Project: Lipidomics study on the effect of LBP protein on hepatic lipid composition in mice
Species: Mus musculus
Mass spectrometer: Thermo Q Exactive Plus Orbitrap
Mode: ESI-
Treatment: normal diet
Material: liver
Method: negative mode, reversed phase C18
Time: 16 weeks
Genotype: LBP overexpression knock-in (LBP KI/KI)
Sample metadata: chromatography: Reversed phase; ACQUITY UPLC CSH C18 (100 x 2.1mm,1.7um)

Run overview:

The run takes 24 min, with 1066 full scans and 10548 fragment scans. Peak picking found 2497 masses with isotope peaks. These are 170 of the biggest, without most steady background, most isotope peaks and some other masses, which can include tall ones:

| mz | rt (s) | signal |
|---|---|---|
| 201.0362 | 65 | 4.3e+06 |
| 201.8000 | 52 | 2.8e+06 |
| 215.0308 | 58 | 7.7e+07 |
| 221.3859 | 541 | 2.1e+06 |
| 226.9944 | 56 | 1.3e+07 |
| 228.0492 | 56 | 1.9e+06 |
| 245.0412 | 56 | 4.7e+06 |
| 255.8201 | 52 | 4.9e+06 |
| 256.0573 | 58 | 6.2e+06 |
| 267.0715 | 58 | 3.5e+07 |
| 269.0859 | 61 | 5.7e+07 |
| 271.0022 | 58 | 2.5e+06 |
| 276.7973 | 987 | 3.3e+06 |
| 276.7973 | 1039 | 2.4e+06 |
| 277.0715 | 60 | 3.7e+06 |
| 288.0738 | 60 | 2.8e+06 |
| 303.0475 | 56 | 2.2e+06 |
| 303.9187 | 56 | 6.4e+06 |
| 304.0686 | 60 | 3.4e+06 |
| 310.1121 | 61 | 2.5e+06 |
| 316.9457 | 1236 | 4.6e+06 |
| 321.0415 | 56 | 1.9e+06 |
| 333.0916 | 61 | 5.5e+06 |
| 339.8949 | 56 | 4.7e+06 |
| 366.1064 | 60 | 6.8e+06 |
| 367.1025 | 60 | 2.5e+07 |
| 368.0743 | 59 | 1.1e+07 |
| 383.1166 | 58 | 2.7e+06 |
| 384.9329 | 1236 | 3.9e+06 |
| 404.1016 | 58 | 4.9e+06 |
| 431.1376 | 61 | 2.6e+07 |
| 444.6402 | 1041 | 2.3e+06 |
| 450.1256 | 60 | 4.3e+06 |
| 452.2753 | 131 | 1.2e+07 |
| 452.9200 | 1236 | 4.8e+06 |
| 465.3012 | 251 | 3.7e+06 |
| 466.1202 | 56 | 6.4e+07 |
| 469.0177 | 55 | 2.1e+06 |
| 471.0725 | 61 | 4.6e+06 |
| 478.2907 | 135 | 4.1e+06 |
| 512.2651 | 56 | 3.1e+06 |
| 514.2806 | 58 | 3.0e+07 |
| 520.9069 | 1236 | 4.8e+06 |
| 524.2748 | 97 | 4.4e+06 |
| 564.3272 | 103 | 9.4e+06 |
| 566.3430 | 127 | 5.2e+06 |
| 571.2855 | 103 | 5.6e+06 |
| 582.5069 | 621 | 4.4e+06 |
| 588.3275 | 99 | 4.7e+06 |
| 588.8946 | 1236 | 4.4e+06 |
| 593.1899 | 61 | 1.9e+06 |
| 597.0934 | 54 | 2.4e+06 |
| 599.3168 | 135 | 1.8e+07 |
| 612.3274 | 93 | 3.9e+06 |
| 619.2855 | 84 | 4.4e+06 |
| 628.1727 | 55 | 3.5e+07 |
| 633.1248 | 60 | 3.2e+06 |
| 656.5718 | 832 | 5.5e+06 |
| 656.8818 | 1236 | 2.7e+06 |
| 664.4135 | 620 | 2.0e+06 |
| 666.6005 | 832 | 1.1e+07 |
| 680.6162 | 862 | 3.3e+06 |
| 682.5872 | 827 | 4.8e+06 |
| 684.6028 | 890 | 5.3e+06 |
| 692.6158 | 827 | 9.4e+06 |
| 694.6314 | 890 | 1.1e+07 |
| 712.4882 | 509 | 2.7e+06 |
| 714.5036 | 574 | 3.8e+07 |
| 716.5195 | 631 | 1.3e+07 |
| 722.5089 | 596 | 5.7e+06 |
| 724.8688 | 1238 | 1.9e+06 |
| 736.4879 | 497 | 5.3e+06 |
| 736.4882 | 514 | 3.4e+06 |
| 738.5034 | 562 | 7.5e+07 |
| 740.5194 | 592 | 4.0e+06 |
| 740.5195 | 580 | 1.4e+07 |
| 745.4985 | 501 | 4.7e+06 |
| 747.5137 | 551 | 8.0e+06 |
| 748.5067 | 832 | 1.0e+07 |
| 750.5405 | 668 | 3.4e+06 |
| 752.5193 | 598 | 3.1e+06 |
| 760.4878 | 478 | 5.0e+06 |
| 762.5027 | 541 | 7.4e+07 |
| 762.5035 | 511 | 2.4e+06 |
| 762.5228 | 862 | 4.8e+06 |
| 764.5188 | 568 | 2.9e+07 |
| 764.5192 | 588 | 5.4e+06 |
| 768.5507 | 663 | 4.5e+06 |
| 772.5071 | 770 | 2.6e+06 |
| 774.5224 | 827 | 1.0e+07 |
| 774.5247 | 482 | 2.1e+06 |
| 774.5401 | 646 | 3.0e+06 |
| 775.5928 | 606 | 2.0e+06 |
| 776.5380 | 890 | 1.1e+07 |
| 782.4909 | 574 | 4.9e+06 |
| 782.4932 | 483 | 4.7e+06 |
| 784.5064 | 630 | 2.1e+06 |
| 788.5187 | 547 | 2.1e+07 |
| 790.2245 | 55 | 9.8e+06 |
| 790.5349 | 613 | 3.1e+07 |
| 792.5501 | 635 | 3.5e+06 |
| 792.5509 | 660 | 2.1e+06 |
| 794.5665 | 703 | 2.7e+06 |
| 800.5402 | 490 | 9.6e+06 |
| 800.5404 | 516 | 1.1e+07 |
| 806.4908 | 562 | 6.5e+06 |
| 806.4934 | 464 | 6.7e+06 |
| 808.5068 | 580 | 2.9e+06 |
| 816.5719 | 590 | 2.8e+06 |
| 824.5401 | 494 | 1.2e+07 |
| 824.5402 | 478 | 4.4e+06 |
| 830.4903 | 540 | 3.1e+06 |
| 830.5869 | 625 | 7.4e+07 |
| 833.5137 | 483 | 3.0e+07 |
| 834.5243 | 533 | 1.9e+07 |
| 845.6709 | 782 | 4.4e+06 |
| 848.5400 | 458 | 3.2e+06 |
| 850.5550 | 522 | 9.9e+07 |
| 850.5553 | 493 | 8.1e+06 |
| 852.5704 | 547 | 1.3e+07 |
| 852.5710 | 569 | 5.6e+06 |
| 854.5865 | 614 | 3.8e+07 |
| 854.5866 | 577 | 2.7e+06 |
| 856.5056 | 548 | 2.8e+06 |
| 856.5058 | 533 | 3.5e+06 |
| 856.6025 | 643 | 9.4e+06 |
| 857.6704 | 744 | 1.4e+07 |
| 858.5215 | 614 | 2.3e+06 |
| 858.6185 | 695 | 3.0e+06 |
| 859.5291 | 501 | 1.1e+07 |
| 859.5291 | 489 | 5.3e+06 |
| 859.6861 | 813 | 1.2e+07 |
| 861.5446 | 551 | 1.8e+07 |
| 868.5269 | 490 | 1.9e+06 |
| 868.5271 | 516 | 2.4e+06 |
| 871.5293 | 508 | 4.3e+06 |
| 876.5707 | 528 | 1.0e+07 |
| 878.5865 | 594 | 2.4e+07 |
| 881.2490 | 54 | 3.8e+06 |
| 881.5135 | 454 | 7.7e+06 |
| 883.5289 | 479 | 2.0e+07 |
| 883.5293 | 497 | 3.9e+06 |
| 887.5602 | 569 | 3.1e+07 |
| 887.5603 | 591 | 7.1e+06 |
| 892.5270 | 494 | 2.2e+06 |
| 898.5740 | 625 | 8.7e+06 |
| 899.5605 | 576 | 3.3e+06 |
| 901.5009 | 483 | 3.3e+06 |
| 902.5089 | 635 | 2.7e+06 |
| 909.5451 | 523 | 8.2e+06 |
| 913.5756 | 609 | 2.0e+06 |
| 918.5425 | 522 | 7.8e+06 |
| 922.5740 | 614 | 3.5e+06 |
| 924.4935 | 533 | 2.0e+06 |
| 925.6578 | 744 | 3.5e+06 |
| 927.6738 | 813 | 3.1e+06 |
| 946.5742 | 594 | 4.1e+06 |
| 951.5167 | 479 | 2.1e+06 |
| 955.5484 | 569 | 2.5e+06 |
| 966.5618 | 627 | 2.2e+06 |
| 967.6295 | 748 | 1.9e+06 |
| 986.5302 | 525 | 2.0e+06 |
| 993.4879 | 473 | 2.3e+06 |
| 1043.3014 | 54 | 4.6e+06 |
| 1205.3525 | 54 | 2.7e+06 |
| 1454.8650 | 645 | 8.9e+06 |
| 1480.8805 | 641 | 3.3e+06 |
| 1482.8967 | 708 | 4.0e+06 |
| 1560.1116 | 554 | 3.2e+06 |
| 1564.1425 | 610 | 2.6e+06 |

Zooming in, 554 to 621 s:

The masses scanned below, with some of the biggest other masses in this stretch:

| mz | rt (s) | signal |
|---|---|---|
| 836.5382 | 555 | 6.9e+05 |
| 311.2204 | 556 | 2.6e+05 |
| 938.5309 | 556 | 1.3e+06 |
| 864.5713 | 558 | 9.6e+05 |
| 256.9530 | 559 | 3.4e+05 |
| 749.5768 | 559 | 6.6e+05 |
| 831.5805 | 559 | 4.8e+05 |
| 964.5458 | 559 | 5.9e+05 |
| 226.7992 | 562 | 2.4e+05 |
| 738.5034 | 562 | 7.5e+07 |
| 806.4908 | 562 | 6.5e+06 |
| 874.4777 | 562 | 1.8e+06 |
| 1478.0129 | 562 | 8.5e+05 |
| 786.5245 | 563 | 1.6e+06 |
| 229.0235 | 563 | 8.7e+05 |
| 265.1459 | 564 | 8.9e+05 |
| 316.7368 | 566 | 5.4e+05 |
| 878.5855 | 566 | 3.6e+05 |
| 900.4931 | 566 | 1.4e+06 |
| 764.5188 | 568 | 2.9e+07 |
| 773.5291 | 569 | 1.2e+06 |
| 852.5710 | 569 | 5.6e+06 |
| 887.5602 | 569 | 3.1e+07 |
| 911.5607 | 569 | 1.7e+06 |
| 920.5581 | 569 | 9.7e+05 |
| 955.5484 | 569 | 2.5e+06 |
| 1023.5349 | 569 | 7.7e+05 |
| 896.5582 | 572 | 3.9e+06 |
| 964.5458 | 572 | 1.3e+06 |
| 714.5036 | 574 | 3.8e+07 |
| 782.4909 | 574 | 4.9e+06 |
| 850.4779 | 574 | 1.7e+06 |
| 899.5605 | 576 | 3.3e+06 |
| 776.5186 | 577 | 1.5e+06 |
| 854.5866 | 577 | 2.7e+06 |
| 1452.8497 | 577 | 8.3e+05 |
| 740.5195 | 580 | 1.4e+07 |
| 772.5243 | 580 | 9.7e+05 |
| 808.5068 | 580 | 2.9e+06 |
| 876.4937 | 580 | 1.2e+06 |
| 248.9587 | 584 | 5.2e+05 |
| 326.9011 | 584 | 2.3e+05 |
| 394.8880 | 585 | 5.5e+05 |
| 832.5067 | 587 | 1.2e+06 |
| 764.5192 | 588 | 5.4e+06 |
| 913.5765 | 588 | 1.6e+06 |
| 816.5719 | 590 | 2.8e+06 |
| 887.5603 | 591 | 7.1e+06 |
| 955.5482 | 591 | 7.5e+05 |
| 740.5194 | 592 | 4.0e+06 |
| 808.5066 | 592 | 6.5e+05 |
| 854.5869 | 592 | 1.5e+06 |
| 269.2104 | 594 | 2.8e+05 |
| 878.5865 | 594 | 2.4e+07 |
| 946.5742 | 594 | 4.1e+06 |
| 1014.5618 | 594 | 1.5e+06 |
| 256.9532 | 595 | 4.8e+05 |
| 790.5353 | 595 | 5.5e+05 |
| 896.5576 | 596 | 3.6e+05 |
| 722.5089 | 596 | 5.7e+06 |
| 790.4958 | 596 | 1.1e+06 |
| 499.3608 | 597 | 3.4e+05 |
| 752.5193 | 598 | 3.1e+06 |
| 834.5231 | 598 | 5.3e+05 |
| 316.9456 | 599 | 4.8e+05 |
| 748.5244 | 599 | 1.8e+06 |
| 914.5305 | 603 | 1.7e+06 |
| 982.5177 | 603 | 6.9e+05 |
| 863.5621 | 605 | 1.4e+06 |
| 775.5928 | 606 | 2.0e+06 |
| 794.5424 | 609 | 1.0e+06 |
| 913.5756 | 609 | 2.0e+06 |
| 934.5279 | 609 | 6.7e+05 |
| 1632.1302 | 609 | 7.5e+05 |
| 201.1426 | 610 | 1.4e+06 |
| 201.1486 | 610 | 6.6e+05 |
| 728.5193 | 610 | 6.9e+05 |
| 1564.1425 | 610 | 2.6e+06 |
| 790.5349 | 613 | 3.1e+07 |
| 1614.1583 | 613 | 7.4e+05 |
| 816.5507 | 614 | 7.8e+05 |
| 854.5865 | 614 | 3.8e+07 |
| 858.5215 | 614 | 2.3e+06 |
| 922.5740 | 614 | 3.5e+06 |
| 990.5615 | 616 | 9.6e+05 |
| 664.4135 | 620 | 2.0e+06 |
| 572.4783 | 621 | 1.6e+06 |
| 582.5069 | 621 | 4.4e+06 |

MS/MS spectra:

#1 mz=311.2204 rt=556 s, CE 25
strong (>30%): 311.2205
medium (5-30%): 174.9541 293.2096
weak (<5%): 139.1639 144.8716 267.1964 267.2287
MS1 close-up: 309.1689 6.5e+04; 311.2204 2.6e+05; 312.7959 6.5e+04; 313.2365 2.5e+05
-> Ion C18H31O4-, likely [M-H]- of C18H32O4; structure open. Confidence 0.89. Likely class: Fatty Acyls. This scan alone may not settle the call.
Peak assignments: 311.2205 C18H31O4- precursor; 293.2096 C18H29O3- (loss of H2O)

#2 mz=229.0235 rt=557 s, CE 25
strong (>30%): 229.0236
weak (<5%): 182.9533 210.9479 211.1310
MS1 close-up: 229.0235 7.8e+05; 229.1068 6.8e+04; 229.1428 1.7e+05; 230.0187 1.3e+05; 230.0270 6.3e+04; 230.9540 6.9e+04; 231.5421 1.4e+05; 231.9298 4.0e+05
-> Reads as inorganic or metal-containing ion. This scan alone may not settle the call. Confidence 0.78.

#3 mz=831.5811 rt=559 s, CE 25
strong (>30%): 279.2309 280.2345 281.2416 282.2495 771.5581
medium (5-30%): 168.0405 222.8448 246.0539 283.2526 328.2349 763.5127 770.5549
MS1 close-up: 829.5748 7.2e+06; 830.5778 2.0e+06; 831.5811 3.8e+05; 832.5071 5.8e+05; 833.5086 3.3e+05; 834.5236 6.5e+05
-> Losses from the precursor: C2H4O2 to 771.5581. Formula: undetermined. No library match.

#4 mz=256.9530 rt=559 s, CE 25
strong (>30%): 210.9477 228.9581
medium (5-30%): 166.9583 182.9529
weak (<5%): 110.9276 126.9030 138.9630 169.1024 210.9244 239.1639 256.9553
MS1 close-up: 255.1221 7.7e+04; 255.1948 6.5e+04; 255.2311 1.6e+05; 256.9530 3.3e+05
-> Reads as inorganic or metal-containing ion. Confidence 0.80.

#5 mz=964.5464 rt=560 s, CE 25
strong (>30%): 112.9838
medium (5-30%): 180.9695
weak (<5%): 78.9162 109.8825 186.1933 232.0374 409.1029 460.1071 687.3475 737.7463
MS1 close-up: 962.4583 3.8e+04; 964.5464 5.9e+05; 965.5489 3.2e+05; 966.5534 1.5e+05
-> Best ion formula, uncertain: C49H82F3NO12P-. Another ion of the same compound would help confirm this. Confidence 0.87.

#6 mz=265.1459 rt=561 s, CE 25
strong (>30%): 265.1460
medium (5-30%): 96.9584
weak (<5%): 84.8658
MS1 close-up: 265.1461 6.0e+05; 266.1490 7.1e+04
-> Reads as inorganic or metal-containing ion. This scan alone may not settle the call. Confidence 0.78.

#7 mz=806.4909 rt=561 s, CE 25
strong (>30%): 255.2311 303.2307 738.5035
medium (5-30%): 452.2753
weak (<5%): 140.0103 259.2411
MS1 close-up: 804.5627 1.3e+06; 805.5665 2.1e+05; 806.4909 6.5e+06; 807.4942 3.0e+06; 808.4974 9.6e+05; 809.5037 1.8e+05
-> [M-H+HCOONa]- of PE 36:4, C41H74NO8P. Another ion of the same compound would help confirm this. Confidence 0.90.
Peak assignments: 738.5035 C41H73NO8P- (loss of CHNaO2); 303.2307 C20H31O2-; 259.2411 C19H31-; 255.2311 C16H31O2-

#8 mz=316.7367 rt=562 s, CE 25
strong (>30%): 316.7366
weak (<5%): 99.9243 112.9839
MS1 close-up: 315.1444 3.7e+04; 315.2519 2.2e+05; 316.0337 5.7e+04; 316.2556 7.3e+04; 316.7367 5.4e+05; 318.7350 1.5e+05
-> Reads as inorganic or metal-containing ion. This scan alone may not settle the call. Confidence 0.78.

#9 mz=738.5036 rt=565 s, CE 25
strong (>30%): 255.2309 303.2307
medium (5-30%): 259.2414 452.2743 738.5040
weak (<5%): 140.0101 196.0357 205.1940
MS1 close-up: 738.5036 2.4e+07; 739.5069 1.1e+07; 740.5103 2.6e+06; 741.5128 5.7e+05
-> Comes out with scan 7, and together they fit one molecule, C41H74NO8P, as [M-H+HCOONa]- there and [M-H]- here. Fragments are those of a phosphatidylethanolamine. Mass fits PE 16:0_20:4, C41H74NO8P, as [M-H]-.
Peak assignments: 738.5040 C41H73NO8P- precursor; 452.2743 C21H43NO7P-; 303.2307 C20H31O2-; 259.2414 C19H31-; 255.2309 C16H31O2-

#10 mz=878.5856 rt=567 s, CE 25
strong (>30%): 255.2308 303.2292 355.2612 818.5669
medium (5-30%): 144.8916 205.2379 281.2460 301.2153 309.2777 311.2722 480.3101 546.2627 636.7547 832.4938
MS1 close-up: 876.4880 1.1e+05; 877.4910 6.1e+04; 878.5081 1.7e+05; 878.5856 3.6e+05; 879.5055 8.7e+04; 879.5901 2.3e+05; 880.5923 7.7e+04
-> [M+HCOO]- of PC 16:0_24:6, C48H84NO8P (rule-based lipid annotation).
Peak assignments: 355.2612 C24H35O2-; 311.2722 C23H35-; 309.2777 C20H37O2-; 301.2153 C20H29O2-; 281.2460 C18H33O2-; 255.2308 C16H31O2-

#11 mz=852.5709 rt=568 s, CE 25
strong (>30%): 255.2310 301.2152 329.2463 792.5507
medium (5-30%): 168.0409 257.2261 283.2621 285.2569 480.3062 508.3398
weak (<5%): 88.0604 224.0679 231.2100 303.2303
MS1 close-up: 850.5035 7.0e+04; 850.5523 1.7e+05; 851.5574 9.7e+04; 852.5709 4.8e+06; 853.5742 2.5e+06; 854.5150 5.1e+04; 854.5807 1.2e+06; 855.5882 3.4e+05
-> Level 3: PC 38:5 | C46H82NO8P | [M+HCOO]-.
Peak assignments: 792.5507 C45H79NO8P- (loss of C2H4O2); 480.3062 C23H47NO7P-; 329.2463 C22H33O2-; 301.2152 C20H29O2-; 285.2569 C21H33-; 283.2621 C18H35O2-; 257.2261 C19H29-; 255.2310 C16H31O2-; 224.0679 C7H15NO5P-; 168.0409 C4H11NO4P-

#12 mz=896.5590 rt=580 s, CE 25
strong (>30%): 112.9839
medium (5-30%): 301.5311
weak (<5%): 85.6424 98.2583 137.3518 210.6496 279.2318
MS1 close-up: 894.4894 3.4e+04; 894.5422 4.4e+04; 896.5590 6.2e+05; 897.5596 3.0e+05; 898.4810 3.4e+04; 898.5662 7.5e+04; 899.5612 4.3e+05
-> Best ion formula, uncertain: C48H83NO12P-. Another ion of the same compound would help confirm this. Much of the strong signal is not assigned to this ion.

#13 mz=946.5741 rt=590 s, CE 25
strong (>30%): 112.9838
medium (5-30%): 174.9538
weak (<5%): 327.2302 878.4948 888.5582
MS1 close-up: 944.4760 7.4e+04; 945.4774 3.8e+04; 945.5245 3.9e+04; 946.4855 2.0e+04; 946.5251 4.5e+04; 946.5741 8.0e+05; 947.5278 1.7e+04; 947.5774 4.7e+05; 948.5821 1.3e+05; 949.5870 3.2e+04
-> Composition C50H86NNaO12P-; not identified further. Another ion of the same compound would help confirm this. Confidence 0.96.
Peak assignments: 112.9838 C2H2NaO4-

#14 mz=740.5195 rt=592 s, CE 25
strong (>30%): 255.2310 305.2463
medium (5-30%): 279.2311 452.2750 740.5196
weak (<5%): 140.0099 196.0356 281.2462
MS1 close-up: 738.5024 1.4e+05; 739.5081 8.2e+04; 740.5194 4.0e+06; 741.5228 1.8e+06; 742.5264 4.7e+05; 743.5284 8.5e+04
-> phosphatidylethanolamine; PE 16:0_20:3; C41H76NO8P; [M-H]-. Chain lengths come from the fragments; sn-positions and double-bond positions are open.
Peak assignments: 740.5196 C41H75NO8P- precursor; 452.2750 C21H43NO7P-; 305.2463 C20H33O2-; 279.2311 C18H31O2-; 255.2310 C16H31O2-

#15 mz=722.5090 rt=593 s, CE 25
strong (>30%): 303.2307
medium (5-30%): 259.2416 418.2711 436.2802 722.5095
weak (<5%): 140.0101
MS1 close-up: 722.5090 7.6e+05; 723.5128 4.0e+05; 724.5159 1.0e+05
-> Composition C41H73NO7P-; not identified further. Confidence 1.00. Likely class: Glycerophospholipids.
Peak assignments: 722.5095 C41H73NO7P- precursor; 436.2802 C21H43NO6P-; 303.2307 C20H31O2-; 259.2416 C19H31-

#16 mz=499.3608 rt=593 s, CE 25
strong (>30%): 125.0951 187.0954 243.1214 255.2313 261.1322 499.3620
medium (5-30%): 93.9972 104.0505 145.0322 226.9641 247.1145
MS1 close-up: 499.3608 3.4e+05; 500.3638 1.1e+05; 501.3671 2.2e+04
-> Composition C28H51O7-; not identified further. Confidence 1.00. Likely class: Glycerolipids.
Peak assignments: 499.3620 C28H51O7- precursor; 261.1322 C12H21O6-; 255.2313 C16H31O2-; 243.1214 C12H19O5-; 187.0954 C9H15O4-

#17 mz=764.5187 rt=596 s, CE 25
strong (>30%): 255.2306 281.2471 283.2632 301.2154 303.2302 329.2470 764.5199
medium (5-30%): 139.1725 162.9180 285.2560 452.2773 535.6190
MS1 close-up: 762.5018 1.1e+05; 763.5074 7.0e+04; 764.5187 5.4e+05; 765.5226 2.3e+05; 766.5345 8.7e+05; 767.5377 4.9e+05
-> Ion C43H75NO8P-, likely [M-H]- of C43H76NO8P; structure open. Confidence 0.98. Likely class: Glycerophospholipids.
Peak assignments: 764.5199 C43H75NO8P- precursor; 329.2470 C22H33O2-; 303.2302 C20H31O2-; 301.2154 C20H29O2-; 285.2560 C21H33-; 281.2471 C18H33O2-; 255.2306 C16H31O2-

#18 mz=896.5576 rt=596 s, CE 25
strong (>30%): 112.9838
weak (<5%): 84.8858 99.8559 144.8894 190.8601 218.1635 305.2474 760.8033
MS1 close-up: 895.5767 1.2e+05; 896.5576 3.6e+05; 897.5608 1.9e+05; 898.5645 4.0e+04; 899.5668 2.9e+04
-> Best ion formula, uncertain: C48H83NO12P-. Another ion of the same compound would help confirm this. Much of the strong signal is not assigned to this ion.

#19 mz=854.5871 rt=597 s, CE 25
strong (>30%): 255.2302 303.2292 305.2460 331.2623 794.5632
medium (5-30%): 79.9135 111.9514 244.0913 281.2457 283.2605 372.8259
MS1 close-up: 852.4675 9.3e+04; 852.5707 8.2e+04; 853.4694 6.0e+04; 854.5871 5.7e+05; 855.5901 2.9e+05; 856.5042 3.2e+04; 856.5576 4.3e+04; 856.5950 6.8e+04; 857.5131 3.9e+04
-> Lipid: PC 38:4 (C46H84NO8P, [M+HCOO]-). Only the total of carbons and double bonds is known.
Peak assignments: 794.5632 C45H81NO8P- (loss of C2H4O2); 331.2623 C22H35O2-; 305.2460 C20H33O2-; 281.2457 C18H33O2-; 255.2302 C16H31O2-

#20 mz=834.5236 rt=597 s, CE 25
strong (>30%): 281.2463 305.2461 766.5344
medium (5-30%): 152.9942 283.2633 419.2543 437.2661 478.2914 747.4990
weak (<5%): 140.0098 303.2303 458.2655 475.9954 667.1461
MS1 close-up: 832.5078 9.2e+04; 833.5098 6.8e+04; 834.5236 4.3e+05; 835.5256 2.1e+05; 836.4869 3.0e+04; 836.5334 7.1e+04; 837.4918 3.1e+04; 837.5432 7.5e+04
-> Ion C46H77NO10P-, likely [M-H]- of C46H78NO10P; structure open. This scan alone may not settle the call. Confidence 0.92.
Peak assignments: 437.2661 C28H37O4-; 419.2543 C21H40O6P-; 305.2461 C20H33O2-; 281.2463 C18H33O2-; 152.9942 C3H6O5P-

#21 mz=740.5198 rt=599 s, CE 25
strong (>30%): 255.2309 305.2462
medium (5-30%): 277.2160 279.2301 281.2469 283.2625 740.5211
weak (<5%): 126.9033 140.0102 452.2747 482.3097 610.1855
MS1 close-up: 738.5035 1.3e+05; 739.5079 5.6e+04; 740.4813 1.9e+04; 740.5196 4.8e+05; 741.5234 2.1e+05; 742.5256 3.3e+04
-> Level 3: PE 16:0_20:3 | C41H76NO8P | [M-H]-.
Peak assignments: 740.5211 C41H75NO8P- precursor; 305.2462 C20H33O2-; 283.2625 C18H35O2-; 281.2469 C18H33O2-; 279.2301 C18H31O2-; 277.2160 C18H29O2-; 255.2309 C16H31O2-

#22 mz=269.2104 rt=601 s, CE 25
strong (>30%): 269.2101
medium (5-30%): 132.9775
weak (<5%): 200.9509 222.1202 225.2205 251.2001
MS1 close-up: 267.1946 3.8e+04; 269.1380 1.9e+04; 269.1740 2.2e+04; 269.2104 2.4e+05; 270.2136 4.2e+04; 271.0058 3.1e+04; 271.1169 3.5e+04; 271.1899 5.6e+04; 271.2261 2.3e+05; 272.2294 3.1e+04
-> Best ion formula, uncertain: C16H29O3-.

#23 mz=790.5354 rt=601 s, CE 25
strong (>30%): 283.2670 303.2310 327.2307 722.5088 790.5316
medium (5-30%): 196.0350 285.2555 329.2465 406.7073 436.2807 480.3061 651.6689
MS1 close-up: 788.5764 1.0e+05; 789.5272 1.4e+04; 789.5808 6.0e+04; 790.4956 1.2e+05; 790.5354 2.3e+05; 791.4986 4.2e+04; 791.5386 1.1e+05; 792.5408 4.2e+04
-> Ion C45H77NO8P-, likely [M-H]- of C45H78NO8P; structure open. Confidence 0.92. Likely class: Glycerophospholipids.
Peak assignments: 790.5316 C45H77NO8P- precursor; 722.5088 C41H73NO7P- (loss of C4H4O); 480.3061 C23H47NO7P-; 436.2807 C21H43NO6P-; 329.2465 C22H33O2-; 327.2307 C22H31O2-; 303.2310 C20H31O2-

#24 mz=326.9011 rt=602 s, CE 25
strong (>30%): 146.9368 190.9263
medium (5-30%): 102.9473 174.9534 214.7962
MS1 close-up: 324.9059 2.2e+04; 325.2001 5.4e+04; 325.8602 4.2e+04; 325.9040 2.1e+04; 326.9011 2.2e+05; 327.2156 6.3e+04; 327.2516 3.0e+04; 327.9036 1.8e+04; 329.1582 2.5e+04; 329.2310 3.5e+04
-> Reads as inorganic or metal-containing ion. Confidence 0.80.

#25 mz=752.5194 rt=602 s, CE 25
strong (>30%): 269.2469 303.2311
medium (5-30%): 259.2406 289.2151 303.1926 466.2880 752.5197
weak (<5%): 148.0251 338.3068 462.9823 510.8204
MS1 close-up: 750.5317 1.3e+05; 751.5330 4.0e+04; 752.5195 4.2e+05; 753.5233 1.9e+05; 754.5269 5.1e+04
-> Ion C42H75NO8P-, likely [M-H]- of C42H76NO8P; structure open. Confidence 0.99.
Peak assignments: 752.5197 C42H75NO8P- precursor; 303.2311 C20H31O2-; 289.2151 C19H29O2-; 269.2469 C17H33O2-; 259.2406 C19H31-

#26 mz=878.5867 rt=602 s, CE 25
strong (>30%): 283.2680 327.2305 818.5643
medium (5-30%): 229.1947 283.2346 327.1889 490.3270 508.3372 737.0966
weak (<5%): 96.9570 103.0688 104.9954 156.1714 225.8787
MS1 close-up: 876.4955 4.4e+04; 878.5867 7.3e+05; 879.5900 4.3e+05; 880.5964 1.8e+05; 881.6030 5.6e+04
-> Ion C49H85NO10P-, likely [M+HCOO]- of C48H84NO8P; structure open. Confidence 0.96. Likely class: Glycerophospholipids.
Peak assignments: 818.5643 C47H81NO8P- (loss of C2H4O2); 508.3372 C25H51NO7P-; 490.3270 C25H49NO6P-; 327.2305 C22H31O2-; 229.1947 C17H25-

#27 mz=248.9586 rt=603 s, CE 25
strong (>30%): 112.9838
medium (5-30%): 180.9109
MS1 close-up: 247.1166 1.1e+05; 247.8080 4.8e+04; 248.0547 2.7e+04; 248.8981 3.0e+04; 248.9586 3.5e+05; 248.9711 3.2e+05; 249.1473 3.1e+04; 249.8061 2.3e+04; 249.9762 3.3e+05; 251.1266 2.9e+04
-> Reads as inorganic or metal-containing ion. This scan alone may not settle the call. Confidence 0.78. The spectrum may be mixed.

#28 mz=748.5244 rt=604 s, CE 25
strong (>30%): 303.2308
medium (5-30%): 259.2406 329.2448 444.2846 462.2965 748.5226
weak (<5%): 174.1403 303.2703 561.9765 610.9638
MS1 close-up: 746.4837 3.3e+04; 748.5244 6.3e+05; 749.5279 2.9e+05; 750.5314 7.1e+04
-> Ion C43H75NO7P-, likely [M-H]- of C43H76NO7P; structure open. Confidence 0.98.
Peak assignments: 748.5226 C43H75NO7P- precursor; 462.2965 C23H45NO6P-; 444.2846 C23H43NO5P-; 303.2308 C20H31O2-; 259.2406 C19H31-

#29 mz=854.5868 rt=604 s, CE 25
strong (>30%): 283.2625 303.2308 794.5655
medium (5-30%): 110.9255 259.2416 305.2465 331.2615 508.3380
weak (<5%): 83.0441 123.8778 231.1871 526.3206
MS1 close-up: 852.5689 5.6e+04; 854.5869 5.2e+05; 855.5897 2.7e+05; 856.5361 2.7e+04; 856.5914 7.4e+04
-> Level 3: PC 18:0_20:4 | C46H84NO8P | [M+HCOO]-.
Peak assignments: 794.5655 C45H81NO8P- (loss of C2H4O2); 508.3380 C25H51NO7P-; 331.2615 C22H35O2-; 305.2465 C20H33O2-; 303.2308 C20H31O2-; 283.2625 C18H35O2-; 259.2416 C19H31-

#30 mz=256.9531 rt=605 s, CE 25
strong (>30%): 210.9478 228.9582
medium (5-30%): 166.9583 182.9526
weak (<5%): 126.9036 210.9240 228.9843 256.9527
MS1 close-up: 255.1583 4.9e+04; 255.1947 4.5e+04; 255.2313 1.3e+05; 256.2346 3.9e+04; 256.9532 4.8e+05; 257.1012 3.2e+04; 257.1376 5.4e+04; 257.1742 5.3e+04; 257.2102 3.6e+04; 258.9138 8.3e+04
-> Reads as inorganic or metal-containing ion. Confidence 0.80.

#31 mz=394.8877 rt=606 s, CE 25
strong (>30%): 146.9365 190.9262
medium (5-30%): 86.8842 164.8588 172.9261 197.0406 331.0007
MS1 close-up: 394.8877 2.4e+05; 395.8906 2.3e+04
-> Reads as inorganic or metal-containing ion. This scan alone may not settle the call. Confidence 0.78.

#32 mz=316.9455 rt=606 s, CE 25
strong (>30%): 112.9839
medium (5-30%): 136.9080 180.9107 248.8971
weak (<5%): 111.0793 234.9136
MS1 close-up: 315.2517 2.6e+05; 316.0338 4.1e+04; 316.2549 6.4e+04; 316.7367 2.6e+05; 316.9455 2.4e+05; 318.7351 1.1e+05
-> Reads as inorganic or metal-containing ion. Confidence 0.80. The spectrum may be mixed.

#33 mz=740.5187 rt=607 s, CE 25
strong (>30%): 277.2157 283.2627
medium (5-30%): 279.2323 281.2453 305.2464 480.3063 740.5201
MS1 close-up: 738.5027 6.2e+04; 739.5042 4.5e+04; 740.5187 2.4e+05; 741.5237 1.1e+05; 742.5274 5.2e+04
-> Ion C41H75NO8P-, likely [M-H]- of C41H76NO8P; structure open. Confidence 0.99. Likely class: Glycerophospholipids.
Peak assignments: 740.5201 C41H75NO8P- precursor; 480.3063 C23H47NO7P-; 305.2464 C20H33O2-; 283.2627 C18H35O2-; 277.2157 C18H29O2-

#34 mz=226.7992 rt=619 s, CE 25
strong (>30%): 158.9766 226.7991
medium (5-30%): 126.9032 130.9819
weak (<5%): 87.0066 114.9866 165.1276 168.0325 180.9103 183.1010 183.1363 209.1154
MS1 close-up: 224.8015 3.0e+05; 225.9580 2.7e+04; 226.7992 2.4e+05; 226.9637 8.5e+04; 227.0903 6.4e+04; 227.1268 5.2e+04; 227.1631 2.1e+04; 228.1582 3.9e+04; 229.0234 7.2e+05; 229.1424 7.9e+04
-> Reads as inorganic or metal-containing ion. Confidence 0.80.

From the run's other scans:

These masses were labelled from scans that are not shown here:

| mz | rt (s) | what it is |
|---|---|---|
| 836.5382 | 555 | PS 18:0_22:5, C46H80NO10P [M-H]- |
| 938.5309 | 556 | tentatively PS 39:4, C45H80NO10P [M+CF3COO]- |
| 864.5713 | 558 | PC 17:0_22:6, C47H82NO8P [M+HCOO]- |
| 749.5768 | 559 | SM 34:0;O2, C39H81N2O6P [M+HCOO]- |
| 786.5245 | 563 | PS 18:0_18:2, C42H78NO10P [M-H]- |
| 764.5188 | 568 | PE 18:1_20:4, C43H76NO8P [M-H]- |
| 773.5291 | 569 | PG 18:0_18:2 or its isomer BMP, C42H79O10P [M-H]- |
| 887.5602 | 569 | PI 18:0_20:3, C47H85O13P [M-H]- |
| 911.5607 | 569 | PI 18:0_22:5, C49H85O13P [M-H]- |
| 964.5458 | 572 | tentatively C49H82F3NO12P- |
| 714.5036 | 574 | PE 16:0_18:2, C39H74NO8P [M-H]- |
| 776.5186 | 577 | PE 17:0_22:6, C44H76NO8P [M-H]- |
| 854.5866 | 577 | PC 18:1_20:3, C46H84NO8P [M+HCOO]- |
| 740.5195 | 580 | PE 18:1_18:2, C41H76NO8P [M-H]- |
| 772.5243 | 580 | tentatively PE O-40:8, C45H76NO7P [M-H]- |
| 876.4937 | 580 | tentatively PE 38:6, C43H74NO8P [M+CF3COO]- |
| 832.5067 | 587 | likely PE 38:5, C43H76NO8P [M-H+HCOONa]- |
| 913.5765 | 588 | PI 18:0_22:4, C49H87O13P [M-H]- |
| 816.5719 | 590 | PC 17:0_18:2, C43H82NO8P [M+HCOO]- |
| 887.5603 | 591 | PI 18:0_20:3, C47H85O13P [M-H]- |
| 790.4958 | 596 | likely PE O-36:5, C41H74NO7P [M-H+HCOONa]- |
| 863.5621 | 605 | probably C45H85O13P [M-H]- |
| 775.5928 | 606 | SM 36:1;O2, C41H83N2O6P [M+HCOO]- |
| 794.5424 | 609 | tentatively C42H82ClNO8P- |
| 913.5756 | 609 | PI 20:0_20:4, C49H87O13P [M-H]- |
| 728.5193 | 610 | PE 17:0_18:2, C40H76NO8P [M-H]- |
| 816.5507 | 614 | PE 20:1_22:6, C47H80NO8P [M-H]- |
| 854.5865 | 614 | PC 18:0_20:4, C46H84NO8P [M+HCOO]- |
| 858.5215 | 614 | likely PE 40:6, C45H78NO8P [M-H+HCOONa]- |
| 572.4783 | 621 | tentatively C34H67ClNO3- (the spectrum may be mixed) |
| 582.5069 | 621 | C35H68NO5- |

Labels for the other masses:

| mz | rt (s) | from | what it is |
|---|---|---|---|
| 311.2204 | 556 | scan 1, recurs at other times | probably C18H32O4 [M-H]- (perhaps background, or a peak's tail) |
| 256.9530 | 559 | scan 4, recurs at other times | probably an inorganic or metal-containing ion (perhaps background, or a peak's tail) |
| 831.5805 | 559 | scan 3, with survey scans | probably an isotope peak of 828.5713 |
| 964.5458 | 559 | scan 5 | tentatively C49H82F3NO12P- |
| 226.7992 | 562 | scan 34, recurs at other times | probably an inorganic or metal-containing ion (perhaps background, or a peak's tail) |
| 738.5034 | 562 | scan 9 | PE 16:0_20:4, C41H74NO8P [M-H]- |
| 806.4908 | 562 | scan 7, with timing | probably [M-H+HCOONa]- of the molecule that gives 738.5034 (PE 16:0_20:4) |
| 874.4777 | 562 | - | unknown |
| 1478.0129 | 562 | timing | probably [2M-H]- of the molecule that gives 738.5034 (PE 16:0_20:4) |
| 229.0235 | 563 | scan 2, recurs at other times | probably an inorganic or metal-containing ion (perhaps background, or a peak's tail) |
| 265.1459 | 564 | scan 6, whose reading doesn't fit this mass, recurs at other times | unknown (perhaps background, or a peak's tail) |
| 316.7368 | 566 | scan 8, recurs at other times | probably an inorganic or metal-containing ion (perhaps background, or a peak's tail) |
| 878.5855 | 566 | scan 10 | PC 16:0_24:6, C48H84NO8P [M+HCOO]- |
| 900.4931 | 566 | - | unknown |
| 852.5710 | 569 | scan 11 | PC 38:5, C46H82NO8P [M+HCOO]- |
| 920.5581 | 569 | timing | probably [M+HCOO+HCOONa]- of the molecule that gives 852.5710 (PC 38:5) |
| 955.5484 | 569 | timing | probably [M-H+HCOONa]- of the molecule that gives 887.5602 (PI 18:0_20:3) |
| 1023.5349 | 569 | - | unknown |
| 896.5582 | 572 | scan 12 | tentatively C48H83NO12P- (the spectrum may be mixed) |
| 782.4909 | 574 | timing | probably [M-H+HCOONa]- of the molecule that gives 714.5036 (PE 16:0_18:2) |
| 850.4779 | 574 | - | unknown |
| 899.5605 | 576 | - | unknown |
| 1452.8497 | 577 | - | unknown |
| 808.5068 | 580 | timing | probably [M-H+HCOONa]- of the molecule that gives 740.5195 (PE 18:1_18:2) |
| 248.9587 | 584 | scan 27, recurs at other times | probably an inorganic or metal-containing ion (perhaps background, or a peak's tail) |
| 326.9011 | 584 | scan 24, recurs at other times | probably an inorganic or metal-containing ion (perhaps background, or a peak's tail) |
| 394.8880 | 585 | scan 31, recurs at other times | probably an inorganic or metal-containing ion (perhaps background, or a peak's tail) |
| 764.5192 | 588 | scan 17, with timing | probably [M-H]- of the molecule that gives 832.5067 (likely PE 38:5) |
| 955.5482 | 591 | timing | probably [M-H+HCOONa]- of the molecule that gives 887.5603 (PI 18:0_20:3) |
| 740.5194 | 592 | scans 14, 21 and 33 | PE 16:0_20:3, C41H76NO8P [M-H]- |
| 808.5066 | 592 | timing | probably [M-H+HCOONa]- of the molecule that gives 740.5194 (PE 16:0_20:3) |
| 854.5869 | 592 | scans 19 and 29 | PC 38:4, C46H84NO8P [M+HCOO]- |
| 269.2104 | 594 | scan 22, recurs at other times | tentatively C16H29O3- (perhaps background, or a peak's tail) |
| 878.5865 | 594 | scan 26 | probably C48H84NO8P [M+HCOO]- |
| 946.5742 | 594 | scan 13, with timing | probably [M+HCOO+HCOONa]- of the molecule that gives 878.5865 (C48H84NO8P) |
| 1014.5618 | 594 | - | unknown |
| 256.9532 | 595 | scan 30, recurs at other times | probably an inorganic or metal-containing ion (perhaps background, or a peak's tail) |
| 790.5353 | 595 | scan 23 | probably C45H78NO8P [M-H]- |
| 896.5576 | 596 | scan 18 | tentatively C48H83NO12P- (the spectrum may be mixed) |
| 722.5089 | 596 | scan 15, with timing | probably [M-H]- of the molecule that gives 790.4958 (likely PE O-36:5) |
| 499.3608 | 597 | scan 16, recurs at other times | C28H51O7- (perhaps background, or a peak's tail) |
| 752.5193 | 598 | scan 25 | probably C42H76NO8P [M-H]- |
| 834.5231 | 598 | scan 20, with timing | probably C46H78NO10P [M-H]-, though it may just be [M-H+CH3COONa]- of the molecule that gives 752.5193 (C42H76NO8P) |
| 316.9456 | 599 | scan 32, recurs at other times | probably an inorganic or metal-containing ion (perhaps background, or a peak's tail) |
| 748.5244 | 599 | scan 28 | probably C43H76NO7P [M-H]- |
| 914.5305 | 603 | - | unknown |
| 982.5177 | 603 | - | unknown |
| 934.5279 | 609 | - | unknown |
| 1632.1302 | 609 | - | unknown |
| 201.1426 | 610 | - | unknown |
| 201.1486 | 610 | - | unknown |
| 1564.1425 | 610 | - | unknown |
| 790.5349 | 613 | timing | probably [M-H]- of the molecule that gives 858.5215 (likely PE 40:6) |
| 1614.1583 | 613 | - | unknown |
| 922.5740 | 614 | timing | probably [M+HCOO+HCOONa]- of the molecule that gives 854.5865 (PC 18:0_20:4) |
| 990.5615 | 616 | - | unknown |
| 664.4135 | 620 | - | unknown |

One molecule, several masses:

- At 562 s, 3 masses probably come from one molecule, PE 16:0_20:4 (C41H74NO8P): 738.5034 [M-H]-, 806.4908 [M-H+HCOONa]- and 1478.0129 [2M-H]-.
- At 569 s, 2 masses probably come from one molecule, PC 38:5 (C46H82NO8P): 852.5710 [M+HCOO]- and 920.5581 [M+HCOO+HCOONa]-.
- At 569 s, 2 masses probably come from one molecule, PI 18:0_20:3 (C47H85O13P): 887.5602 [M-H]- and 955.5484 [M-H+HCOONa]-.
- At 574 s, 2 masses probably come from one molecule, PE 16:0_18:2 (C39H74NO8P): 714.5036 [M-H]- and 782.4909 [M-H+HCOONa]-.
- At 580 s, 2 masses probably come from one molecule, PE 18:1_18:2 (C41H76NO8P): 740.5195 [M-H]- and 808.5068 [M-H+HCOONa]-.
- At 587 s, 2 masses probably come from one molecule, likely PE 38:5 (C43H76NO8P): 832.5067 [M-H+HCOONa]- and 764.5192 [M-H]-.
- At 591 s, 2 masses probably come from one molecule, PI 18:0_20:3 (C47H85O13P): 887.5603 [M-H]- and 955.5482 [M-H+HCOONa]-.
- At 592 s, 2 masses probably come from one molecule, PE 16:0_20:3 (C41H76NO8P): 740.5194 [M-H]- and 808.5066 [M-H+HCOONa]-.
- At 594 s, 2 masses probably come from one molecule, C48H84NO8P: 878.5865 [M+HCOO]- and 946.5742 [M+HCOO+HCOONa]-.
- At 596 s, 2 masses probably come from one molecule, likely PE O-36:5 (C41H74NO7P): 790.4958 [M-H+HCOONa]- and 722.5089 [M-H]-.
- At 614 s, 2 masses probably come from one molecule, PC 18:0_20:4 (C46H84NO8P): 854.5865 [M+HCOO]- and 922.5740 [M+HCOO+HCOONa]-.
- At 614 s, 2 masses probably come from one molecule, likely PE 40:6 (C45H78NO8P): 858.5215 [M-H+HCOONa]- and 790.5349 [M-H]-.